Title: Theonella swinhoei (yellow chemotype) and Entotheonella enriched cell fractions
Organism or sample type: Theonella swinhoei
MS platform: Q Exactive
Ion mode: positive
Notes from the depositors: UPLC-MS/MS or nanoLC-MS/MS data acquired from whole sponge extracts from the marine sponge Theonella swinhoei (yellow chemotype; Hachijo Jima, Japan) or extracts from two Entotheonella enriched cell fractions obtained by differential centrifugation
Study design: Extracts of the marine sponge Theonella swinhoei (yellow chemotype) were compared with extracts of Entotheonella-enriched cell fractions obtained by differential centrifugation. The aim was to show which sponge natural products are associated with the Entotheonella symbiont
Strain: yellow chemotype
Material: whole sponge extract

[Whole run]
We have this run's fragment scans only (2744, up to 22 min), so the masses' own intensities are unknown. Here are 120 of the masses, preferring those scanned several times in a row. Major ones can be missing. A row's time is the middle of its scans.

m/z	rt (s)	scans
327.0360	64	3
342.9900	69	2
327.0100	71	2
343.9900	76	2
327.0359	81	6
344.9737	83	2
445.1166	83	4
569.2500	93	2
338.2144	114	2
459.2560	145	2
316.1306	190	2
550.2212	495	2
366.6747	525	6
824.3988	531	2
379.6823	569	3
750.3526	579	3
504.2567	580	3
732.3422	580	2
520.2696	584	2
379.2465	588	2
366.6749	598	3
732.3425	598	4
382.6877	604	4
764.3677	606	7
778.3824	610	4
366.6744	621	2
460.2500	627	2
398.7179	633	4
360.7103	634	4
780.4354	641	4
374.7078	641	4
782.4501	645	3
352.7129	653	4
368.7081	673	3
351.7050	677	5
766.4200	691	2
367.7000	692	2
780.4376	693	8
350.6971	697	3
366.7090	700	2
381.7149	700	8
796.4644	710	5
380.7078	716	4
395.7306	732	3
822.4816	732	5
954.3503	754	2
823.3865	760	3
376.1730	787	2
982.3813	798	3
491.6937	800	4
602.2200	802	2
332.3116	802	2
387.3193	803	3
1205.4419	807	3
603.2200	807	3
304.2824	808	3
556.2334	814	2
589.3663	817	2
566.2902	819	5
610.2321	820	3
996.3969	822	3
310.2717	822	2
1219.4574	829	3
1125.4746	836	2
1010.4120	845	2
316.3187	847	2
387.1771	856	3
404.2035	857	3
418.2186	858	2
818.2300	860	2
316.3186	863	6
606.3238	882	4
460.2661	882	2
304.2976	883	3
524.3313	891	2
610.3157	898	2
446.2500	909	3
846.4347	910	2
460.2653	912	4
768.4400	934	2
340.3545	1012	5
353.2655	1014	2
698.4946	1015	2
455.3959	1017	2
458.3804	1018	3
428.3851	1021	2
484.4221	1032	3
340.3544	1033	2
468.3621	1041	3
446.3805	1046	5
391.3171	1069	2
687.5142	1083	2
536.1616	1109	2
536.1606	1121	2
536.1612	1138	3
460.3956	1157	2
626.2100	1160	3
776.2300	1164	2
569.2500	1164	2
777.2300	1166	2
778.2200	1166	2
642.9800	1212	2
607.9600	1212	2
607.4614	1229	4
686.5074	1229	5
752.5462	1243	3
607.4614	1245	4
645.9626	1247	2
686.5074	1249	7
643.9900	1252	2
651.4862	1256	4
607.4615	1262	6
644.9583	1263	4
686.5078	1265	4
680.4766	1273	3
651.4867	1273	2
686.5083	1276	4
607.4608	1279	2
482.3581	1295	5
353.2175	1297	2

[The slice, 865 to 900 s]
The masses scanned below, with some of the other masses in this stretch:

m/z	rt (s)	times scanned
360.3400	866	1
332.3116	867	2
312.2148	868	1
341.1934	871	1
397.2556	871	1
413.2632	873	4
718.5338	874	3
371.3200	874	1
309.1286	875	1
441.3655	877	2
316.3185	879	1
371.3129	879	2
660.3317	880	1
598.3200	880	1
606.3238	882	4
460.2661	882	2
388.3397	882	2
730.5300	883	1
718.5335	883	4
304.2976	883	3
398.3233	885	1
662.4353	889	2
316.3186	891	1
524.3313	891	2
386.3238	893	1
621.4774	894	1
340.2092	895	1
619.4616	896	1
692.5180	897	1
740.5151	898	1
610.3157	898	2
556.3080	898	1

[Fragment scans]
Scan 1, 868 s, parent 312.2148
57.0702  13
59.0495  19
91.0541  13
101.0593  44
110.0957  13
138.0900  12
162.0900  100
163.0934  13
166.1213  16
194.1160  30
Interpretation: The ion is C17H30NO4+. Confidence 0.97.
Fragment ions:
  57.0702 C4H9+
  59.0495 C3H7O+
  91.0541 C7H7+
  101.0593 C5H9O2+
  110.0957 C7H12N+
  138.0900 C8H12NO+ (loss of C9H18O3)
  162.0900 C10H12NO+
  166.1213 C10H16NO+ (loss of C7H14O3)
  194.1160 C11H16NO2+ (loss of C6H14O2)

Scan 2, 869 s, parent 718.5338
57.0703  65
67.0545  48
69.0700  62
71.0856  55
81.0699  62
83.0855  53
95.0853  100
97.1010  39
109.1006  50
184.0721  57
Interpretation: phosphatidylcholine; PC 31:1; C39H76NO8P; [M+H]+.
Fragment ions:
  57.0703 C4H9+
  67.0545 C5H7+
  69.0700 C5H9+
  71.0856 C5H11+
  81.0699 C6H9+
  83.0855 C6H11+
  95.0853 C7H11+
  97.1010 C7H13+
  109.1006 C8H13+
  184.0721 C5H15NO4P+

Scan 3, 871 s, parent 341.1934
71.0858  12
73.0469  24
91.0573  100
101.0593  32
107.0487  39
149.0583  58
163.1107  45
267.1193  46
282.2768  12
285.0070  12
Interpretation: C18H29O6+; most likely C18H28O6 as [M+H]+. No structure assigned. Confidence 0.75.
Possible structures for C18H28O6 [M+H]+ (probability):
  CC(C)(C)c1cc(CCC(=O)OCC(CO)(CO)CO)ccc1O (in silico): 16%
  other: 84%
Fragment ions:
  71.0858 C5H11+
  101.0593 C5H9O2+
  107.0487 C7H7O+
  149.0583 C9H9O2+ (loss of C9H20O4)
  163.1107 C11H15O+ (loss of C7H14O5)

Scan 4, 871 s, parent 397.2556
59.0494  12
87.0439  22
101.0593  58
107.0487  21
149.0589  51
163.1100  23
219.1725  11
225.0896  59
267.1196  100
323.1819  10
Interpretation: The ion is C22H37O6+. Confidence 0.99.
Fragment ions:
  59.0494 C3H7O+
  87.0439 C4H7O2+
  101.0593 C5H9O2+
  107.0487 C7H7O+
  149.0589 C9H9O2+
  163.1100 C11H15O+
  219.1725 C15H23O+ (loss of C7H14O5)

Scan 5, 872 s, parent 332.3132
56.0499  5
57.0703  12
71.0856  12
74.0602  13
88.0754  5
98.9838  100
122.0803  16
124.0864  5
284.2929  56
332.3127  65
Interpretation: The ion is C19H42NO3+. This scan alone may not settle the call. Confidence 0.95.
Possible structures for C19H42NO3 [M]+ (probability):
  CCCCCCCCCCCCCCC[N+](O)(CCO)CCO (in silico): 13%
  other: 87%
Fragment ions:
  56.0499 C3H6N+
  57.0703 C4H9+
  71.0856 C5H11+
  74.0602 C3H8NO+
  88.0754 C4H10NO+
  122.0803 C4H12NO3+
  284.2929 C18H38NO+ (loss of CH4O2)
  332.3127 C19H42NO3+ precursor

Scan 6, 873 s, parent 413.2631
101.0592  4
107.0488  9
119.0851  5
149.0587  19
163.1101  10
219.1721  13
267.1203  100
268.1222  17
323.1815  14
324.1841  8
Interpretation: Tentative composition C24H38NaO4+. This scan alone may not settle the call. Much of the strong signal is not assigned to this ion.

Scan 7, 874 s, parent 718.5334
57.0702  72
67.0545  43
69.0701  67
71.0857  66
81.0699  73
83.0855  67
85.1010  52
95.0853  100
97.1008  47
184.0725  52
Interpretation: [M+H]+ of PC 31:1, C39H76NO8P (rule-based lipid annotation).
Fragment ions:
  57.0702 C4H9+
  67.0545 C5H7+
  69.0701 C5H9+
  71.0857 C5H11+
  81.0699 C6H9+
  83.0855 C6H11+
  85.1010 C6H13+
  95.0853 C7H11+
  97.1008 C7H13+
  184.0725 C5H15NO4P+

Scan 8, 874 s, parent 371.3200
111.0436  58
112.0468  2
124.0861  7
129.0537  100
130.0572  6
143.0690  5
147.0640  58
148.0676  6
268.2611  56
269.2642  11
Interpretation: Low-mass fragments fit 129.0537 C6H9O3+, 124.0861 C6H10N3+, 111.0436 C6H7O2+.

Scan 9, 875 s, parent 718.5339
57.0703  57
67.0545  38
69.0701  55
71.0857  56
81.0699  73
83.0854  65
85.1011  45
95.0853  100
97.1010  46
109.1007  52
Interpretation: The ion is C39H77NO8P+. Confidence 0.99. Likely class: Glycerophospholipids.
Fragment ions:
  57.0703 C4H9+
  67.0545 C5H7+
  69.0701 C5H9+
  71.0857 C5H11+
  81.0699 C6H9+
  83.0854 C6H11+
  85.1011 C6H13+
  95.0853 C7H11+
  97.1010 C7H13+
  109.1007 C8H13+

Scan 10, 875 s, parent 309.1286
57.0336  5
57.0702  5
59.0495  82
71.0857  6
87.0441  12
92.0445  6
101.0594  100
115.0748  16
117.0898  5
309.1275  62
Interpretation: Tentative composition C14H22NaO6+. The call may need more than this one scan. Confidence 0.62.
Fragment ions:
  57.0336 C3H5O+
  57.0702 C4H9+
  59.0495 C3H7O+
  71.0857 C5H11+
  87.0441 C4H7O2+
  101.0594 C5H9O2+
  115.0748 C6H11O2+ (loss of C8H11NaO4)
  117.0898 C6H13O2+ (loss of C8H9NaO4)
  309.1275 C14H22NaO6+ precursor

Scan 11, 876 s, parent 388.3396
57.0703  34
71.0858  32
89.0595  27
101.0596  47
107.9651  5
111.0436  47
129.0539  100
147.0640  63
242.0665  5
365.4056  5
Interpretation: Di(2-ethylhexyl) adipate, CCCCC(CC)COC(=O)CCCCC(=O)OCC(CC)CCCC; C22H42O4, [M+NH4]+. No standard was run. Confidence 0.92.
Possible structures for C22H42O4 [M+NH4]+ (probability):
  Di(2-ethylhexyl) adipate, CCCCC(CC)COC(=O)CCCCC(=O)OCC(CC)CCCC: 92%
  other: 8%
Fragment ions:
  57.0703 C4H9+ (*CCCC)
  71.0858 C5H11+
  101.0596 C5H9O2+
  111.0436 C6H7O2+
  129.0539 C6H9O3+
  147.0640 C6H11O4+

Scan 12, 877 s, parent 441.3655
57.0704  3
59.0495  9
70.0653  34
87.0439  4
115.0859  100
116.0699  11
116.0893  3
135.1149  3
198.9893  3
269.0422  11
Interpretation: C25H49N2O4+; most likely C25H48N2O4 as [M+H]+. No structure assigned. Confidence 0.93. Likely class: Carboxylic acids and derivatives.
Fragment ions:
  59.0495 C3H7O+
  70.0653 C4H8N+
  115.0859 C5H11N2O+
  116.0699 C5H10NO2+

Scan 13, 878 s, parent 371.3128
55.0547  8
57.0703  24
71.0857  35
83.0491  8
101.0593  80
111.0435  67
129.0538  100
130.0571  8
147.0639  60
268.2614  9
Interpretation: Di(2-ethylhexyl) adipate, C22H42O4, [M+H]+, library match (level 2). SMILES C(CCC(=O)OCC(CC)CCCC)CC(=O)OCC(CC)CCCC.
Fragment ions:
  55.0547 C4H7+
  57.0703 C4H9+ (*CCCC)
  71.0857 C5H11+
  83.0491 C5H7O+
  101.0593 C5H9O2+
  111.0435 C6H7O2+
  129.0538 C6H9O3+
  147.0639 C6H11O4+

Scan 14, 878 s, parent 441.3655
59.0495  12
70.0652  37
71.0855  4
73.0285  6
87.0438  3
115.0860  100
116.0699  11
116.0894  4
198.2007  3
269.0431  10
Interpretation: C25H49N2O4+; most likely C25H48N2O4 as [M+H]+. No structure assigned. Confidence 0.92.
Fragment ions:
  59.0495 C3H7O+
  70.0652 C4H8N+
  73.0285 C3H5O2+
  115.0860 C5H11N2O+
  116.0699 C5H10NO2+

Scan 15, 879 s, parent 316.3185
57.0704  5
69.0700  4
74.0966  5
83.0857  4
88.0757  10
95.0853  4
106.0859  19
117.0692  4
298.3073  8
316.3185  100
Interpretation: The ion is C19H42NO2+. Confidence 0.99.
Fragment ions:
  57.0704 C4H9+
  69.0700 C5H9+
  83.0857 C6H11+
  95.0853 C7H11+
  316.3185 C19H42NO2+ precursor

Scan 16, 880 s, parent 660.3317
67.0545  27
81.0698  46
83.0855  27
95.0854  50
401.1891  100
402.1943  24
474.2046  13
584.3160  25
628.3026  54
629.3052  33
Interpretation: Low-mass fragments fit 95.0854 C7H11+, 83.0855 C6H11+, 81.0698 C6H9+, 67.0545 C5H7+.

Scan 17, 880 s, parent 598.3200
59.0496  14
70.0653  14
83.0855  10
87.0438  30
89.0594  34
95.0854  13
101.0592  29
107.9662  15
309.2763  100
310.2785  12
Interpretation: Low-mass fragments fit 101.0592 C5H9O2+, 95.0854 C7H11+, 89.0594 C4H9O2+, 87.0438 C4H7O2+, 83.0855 C6H11+, 70.0653 C4H8N+. Possible markers: 89.0594 (polyethylene glycol unit). Candidate ion formulas, none certain: C27H52NO11S+ 0.15; C30H48NO11+ 0.08.

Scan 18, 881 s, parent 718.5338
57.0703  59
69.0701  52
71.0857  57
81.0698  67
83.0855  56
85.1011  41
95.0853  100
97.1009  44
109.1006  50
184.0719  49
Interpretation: The ion is C39H77NO8P+. Confidence 0.99.
Fragment ions:
  57.0703 C4H9+
  69.0701 C5H9+
  71.0857 C5H11+
  81.0698 C6H9+
  83.0855 C6H11+
  85.1011 C6H13+
  95.0853 C7H11+
  97.1009 C7H13+
  109.1006 C8H13+
  184.0719 C5H15NO4P+

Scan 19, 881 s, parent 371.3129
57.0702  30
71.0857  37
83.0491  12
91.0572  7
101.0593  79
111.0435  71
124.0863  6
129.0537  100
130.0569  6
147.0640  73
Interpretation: [M+H]+, C22H42O4, CCCCC(CC)COC(=O)CCCCC(=O)OCC(CC)CCCC, Di(2-ethylhexyl) adipate [level 2].
Fragment ions:
  57.0702 C4H9+ (*CCCC)
  71.0857 C5H11+
  83.0491 C5H7O+
  101.0593 C5H9O2+
  111.0435 C6H7O2+
  129.0537 C6H9O3+
  147.0640 C6H11O4+

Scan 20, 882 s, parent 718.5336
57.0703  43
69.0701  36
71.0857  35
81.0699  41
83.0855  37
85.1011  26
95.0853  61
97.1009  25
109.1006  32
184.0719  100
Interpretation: PC 31:1, C39H76NO8P, [M+H]+; phosphatidylcholine by its class-specific fragments. Sum composition; the individual chains are not resolved.
Fragment ions:
  57.0703 C4H9+
  69.0701 C5H9+
  71.0857 C5H11+
  81.0699 C6H9+
  83.0855 C6H11+
  85.1011 C6H13+
  95.0853 C7H11+
  97.1009 C7H13+
  109.1006 C8H13+
  184.0719 C5H15NO4P+

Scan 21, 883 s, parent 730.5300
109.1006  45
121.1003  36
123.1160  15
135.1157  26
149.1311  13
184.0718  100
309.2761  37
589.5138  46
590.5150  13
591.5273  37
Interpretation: The ion is best explained as C40H77NO8P+.
Fragment ions:
  109.1006 C8H13+
  121.1003 C9H13+
  123.1160 C9H15+
  135.1157 C10H15+
  149.1311 C11H17+
  184.0718 C5H15NO4P+
  309.2761 C20H37O2+
  589.5138 C38H69O4+ (loss of C2H8NO4P)

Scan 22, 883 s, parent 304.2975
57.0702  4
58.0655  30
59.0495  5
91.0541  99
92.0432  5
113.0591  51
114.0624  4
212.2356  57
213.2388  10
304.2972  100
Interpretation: Benzododecinium, CCCCCCCCCCCC[N+](C)(C)Cc1ccccc1 or a close isomer (C21H38N, [M]+). Confidence 0.95. Likely class: Benzene and substituted derivatives.
Fragment ions:
  57.0702 C4H9+
  58.0655 C3H8N+
  91.0541 C7H7+
  212.2356 C14H30N+ (loss of C7H8)
  304.2972 C21H38N+ precursor

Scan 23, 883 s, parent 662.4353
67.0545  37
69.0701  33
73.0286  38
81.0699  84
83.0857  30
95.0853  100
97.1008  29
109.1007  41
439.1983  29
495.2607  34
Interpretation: Tentative composition C34H65NO9P+.
Fragment ions:
  67.0545 C5H7+
  69.0701 C5H9+
  73.0286 C3H5O2+
  81.0699 C6H9+
  83.0857 C6H11+
  95.0853 C7H11+
  97.1008 C7H13+
  109.1007 C8H13+

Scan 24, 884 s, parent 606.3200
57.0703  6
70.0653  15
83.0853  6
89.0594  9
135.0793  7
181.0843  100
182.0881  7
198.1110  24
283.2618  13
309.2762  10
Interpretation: Low-mass fragments fit 89.0594 C4H9O2+, 83.0853 C6H11+, 70.0653 C4H8N+. Possible markers: 70.0653 (proline immonium).

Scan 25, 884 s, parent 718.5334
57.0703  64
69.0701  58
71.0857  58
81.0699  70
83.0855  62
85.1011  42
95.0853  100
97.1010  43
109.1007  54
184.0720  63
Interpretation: The ion is C39H77NO8P+. Confidence 1.00.
Fragment ions:
  57.0703 C4H9+
  69.0701 C5H9+
  71.0857 C5H11+
  81.0699 C6H9+
  83.0855 C6H11+
  85.1011 C6H13+
  95.0853 C7H11+
  97.1010 C7H13+
  109.1007 C8H13+
  184.0720 C5H15NO4P+

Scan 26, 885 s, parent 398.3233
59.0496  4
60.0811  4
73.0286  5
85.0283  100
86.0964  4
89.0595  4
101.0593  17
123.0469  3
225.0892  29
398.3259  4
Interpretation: The ion is C23H44NO4+. Confidence 0.98.
Fragment ions:
  59.0496 C3H7O+
  60.0811 C3H10N+
  73.0286 C3H5O2+
  85.0283 C4H5O2+
  86.0964 C5H12N+
  101.0593 C5H9O2+
  398.3259 C23H44NO4+ precursor

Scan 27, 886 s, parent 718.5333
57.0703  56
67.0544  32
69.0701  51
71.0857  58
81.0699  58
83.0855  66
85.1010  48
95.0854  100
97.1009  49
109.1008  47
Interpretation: The ion is C39H77NO8P+. Confidence 1.00. Likely class: Glycerophospholipids.
Fragment ions:
  57.0703 C4H9+
  67.0544 C5H7+
  69.0701 C5H9+
  71.0857 C5H11+
  81.0699 C6H9+
  83.0855 C6H11+
  85.1010 C6H13+
  95.0854 C7H11+
  97.1009 C7H13+
  109.1008 C8H13+

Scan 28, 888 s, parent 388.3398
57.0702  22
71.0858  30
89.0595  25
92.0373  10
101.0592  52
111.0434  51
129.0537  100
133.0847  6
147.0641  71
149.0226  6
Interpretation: The ion is C22H46NO4+. This ion alone may not settle the call. Confidence 0.93.
Fragment ions:
  57.0702 C4H9+
  71.0858 C5H11+
  101.0592 C5H9O2+
  111.0434 C6H7O2+
  129.0537 C6H9O3+
  147.0641 C6H11O4+

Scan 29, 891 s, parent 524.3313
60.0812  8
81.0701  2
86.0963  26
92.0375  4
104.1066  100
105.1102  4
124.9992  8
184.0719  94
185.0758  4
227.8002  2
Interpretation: C25H51NO8P+; most likely C25H50NO8P as [M+H]+. No structure assigned. Confidence 0.98.
Fragment ions:
  60.0812 C3H10N+
  86.0963 C5H12N+
  104.1066 C5H14NO+
  124.9992 C2H6O4P+
  184.0719 C5H15NO4P+

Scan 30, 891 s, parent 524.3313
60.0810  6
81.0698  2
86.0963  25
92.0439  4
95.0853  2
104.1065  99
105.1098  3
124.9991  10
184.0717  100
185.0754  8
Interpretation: C25H51NO8P+; most likely C25H50NO8P as [M+H]+. No structure assigned. Confidence 0.98.
Fragment ions:
  60.0810 C3H10N+
  86.0963 C5H12N+
  104.1065 C5H14NO+
  124.9991 C2H6O4P+
  184.0717 C5H15NO4P+

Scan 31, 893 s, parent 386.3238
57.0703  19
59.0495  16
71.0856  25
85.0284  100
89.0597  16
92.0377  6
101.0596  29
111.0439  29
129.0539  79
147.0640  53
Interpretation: The ion is C22H44NO4+. Confidence 0.97.
Fragment ions:
  57.0703 C4H9+
  59.0495 C3H7O+
  71.0856 C5H11+
  85.0284 C4H5O2+
  101.0596 C5H9O2+
  111.0439 C6H7O2+
  129.0539 C6H9O3+
  147.0640 C6H11O4+

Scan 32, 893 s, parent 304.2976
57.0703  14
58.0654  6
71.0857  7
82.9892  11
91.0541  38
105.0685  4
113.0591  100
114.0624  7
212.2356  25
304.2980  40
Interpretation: The ion is C21H38N+.

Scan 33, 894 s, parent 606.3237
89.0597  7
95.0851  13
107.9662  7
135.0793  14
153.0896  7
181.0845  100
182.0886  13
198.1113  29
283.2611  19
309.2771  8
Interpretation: Low-mass fragments fit 95.0851 C7H11+, 89.0597 C4H9O2+.

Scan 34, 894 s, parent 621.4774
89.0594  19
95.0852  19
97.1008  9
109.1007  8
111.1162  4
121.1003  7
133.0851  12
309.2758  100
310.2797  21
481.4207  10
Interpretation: Low-mass fragments fit 133.0851 C6H13O3+, 121.1003 C9H13+, 109.1007 C8H13+, 97.1008 C7H13+, 95.0852 C7H11+, 89.0594 C4H9O2+. Possible markers: 89.0594 (polyethylene glycol unit).

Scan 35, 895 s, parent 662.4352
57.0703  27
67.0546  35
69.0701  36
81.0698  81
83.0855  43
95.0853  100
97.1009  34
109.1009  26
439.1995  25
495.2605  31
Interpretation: Tentative composition C34H65NO9P+. Confidence 0.71.
Fragment ions:
  57.0703 C4H9+
  67.0546 C5H7+
  69.0701 C5H9+
  81.0698 C6H9+
  83.0855 C6H11+
  95.0853 C7H11+
  97.1009 C7H13+
  109.1009 C8H13+

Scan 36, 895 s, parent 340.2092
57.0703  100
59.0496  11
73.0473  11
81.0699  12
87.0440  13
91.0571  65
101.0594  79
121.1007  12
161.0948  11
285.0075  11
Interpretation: Tentative composition C18H30NO5+. Confidence 0.77.
Fragment ions:
  57.0703 C4H9+
  59.0496 C3H7O+
  81.0699 C6H9+
  87.0440 C4H7O2+
  101.0594 C5H9O2+
  121.1007 C9H13+
  161.0948 C11H13O+ (loss of C7H17NO4)

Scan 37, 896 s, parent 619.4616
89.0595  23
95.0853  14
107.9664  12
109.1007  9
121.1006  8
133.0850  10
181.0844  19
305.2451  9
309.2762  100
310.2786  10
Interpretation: Low-mass fragments fit 133.0850 C6H13O3+, 121.1006 C9H13+, 109.1007 C8H13+, 95.0853 C7H11+, 89.0595 C4H9O2+. Possible markers: 89.0595 (polyethylene glycol unit).

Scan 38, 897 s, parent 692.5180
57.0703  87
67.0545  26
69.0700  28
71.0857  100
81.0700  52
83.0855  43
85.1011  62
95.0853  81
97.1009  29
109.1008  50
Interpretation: The ion is C37H75NO8P+. Confidence 1.00.
Fragment ions:
  57.0703 C4H9+
  67.0545 C5H7+
  69.0700 C5H9+
  71.0857 C5H11+
  81.0700 C6H9+
  83.0855 C6H11+
  85.1011 C6H13+
  95.0853 C7H11+
  97.1009 C7H13+
  109.1008 C8H13+

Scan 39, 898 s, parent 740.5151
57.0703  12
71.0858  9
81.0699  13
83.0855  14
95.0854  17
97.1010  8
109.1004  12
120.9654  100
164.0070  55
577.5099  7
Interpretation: Tentative composition C39H76NNaO8P+. Confidence 0.81.
Fragment ions:
  57.0703 C4H9+
  71.0858 C5H11+
  81.0699 C6H9+
  83.0855 C6H11+
  95.0854 C7H11+
  97.1010 C7H13+
  109.1004 C8H13+
  164.0070 C2H8NNaO4P+

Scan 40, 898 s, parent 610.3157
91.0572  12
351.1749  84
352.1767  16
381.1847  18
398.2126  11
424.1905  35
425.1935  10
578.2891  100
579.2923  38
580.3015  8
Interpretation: C29H49NNaO11+; most likely C29H49NO11 as [M+Na]+. No structure assigned. Confidence 0.93.
Possible structures for C29H49NO11 [M+Na]+ (probability):
  C=C1CC(OC)(C(O)C(=O)NC2OCOC3C2OC(CC(O)CCCCCC(=O)O)C(C)(C)C3OC)OC(C)C1C (in silico): 12%
  C=C1CC(OC)(C(O)C(=O)NC2OCOC3C2OC(CC(O)CCCCC(=O)OC)C(C)(C)C3OC)OC(C)C1C (in silico): 5%
  other: 83%
Fragment ions:
  351.1749 C17H28NaO6+
  398.2126 C18H33NNaO7+
  424.1905 C19H31NNaO8+ (loss of C10H18O3)
  578.2891 C28H45NNaO10+ (loss of CH4O)

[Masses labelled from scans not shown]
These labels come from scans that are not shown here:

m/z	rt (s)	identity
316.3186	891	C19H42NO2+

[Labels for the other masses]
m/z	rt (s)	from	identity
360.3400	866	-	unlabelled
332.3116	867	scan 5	probably C19H42NO3+
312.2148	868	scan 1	C17H30NO4+
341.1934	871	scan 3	probably C18H28O6 [M+H]+
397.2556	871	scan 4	C22H37O6+
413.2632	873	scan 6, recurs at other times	tentatively C24H38NaO4+ (the spectrum may be mixed) (perhaps background, or a peak's tail)
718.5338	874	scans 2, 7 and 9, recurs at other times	PC 31:1, C39H76NO8P [M+H]+ (perhaps background, or a peak's tail)
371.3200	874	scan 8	unlabelled
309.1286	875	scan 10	tentatively C14H22NaO6+
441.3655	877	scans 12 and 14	probably C25H48N2O4 [M+H]+
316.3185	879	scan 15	C19H42NO2+
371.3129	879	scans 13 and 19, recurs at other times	putatively Di(2-ethylhexyl) adipate, C22H42O4 [M+H]+, usually a lab contaminant (perhaps background, or a peak's tail)
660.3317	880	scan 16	unlabelled
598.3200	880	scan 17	unlabelled
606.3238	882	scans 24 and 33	unlabelled
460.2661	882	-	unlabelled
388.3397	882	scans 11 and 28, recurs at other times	Di(2-ethylhexyl) adipate, C22H42O4 [M+NH4]+, usually a lab contaminant (perhaps background, or a peak's tail)
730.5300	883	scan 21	C40H77NO8P+
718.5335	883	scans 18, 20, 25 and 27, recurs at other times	PC 31:1, C39H76NO8P [M+H]+ (perhaps background, or a peak's tail)
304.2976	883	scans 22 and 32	Benzododecinium or an isomer, C21H38N [M]+, usually a lab contaminant
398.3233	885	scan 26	C23H44NO4+
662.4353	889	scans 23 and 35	tentatively C34H65NO9P+
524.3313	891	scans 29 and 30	probably C25H50NO8P [M+H]+
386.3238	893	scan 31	C22H44NO4+
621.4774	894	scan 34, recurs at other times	unlabelled (perhaps background, or a peak's tail)
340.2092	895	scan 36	tentatively C18H30NO5+
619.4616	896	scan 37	unlabelled
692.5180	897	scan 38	C37H75NO8P+
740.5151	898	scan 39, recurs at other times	tentatively C39H76NNaO8P+ (perhaps background, or a peak's tail)
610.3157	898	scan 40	probably C29H49NO11 [M+Na]+
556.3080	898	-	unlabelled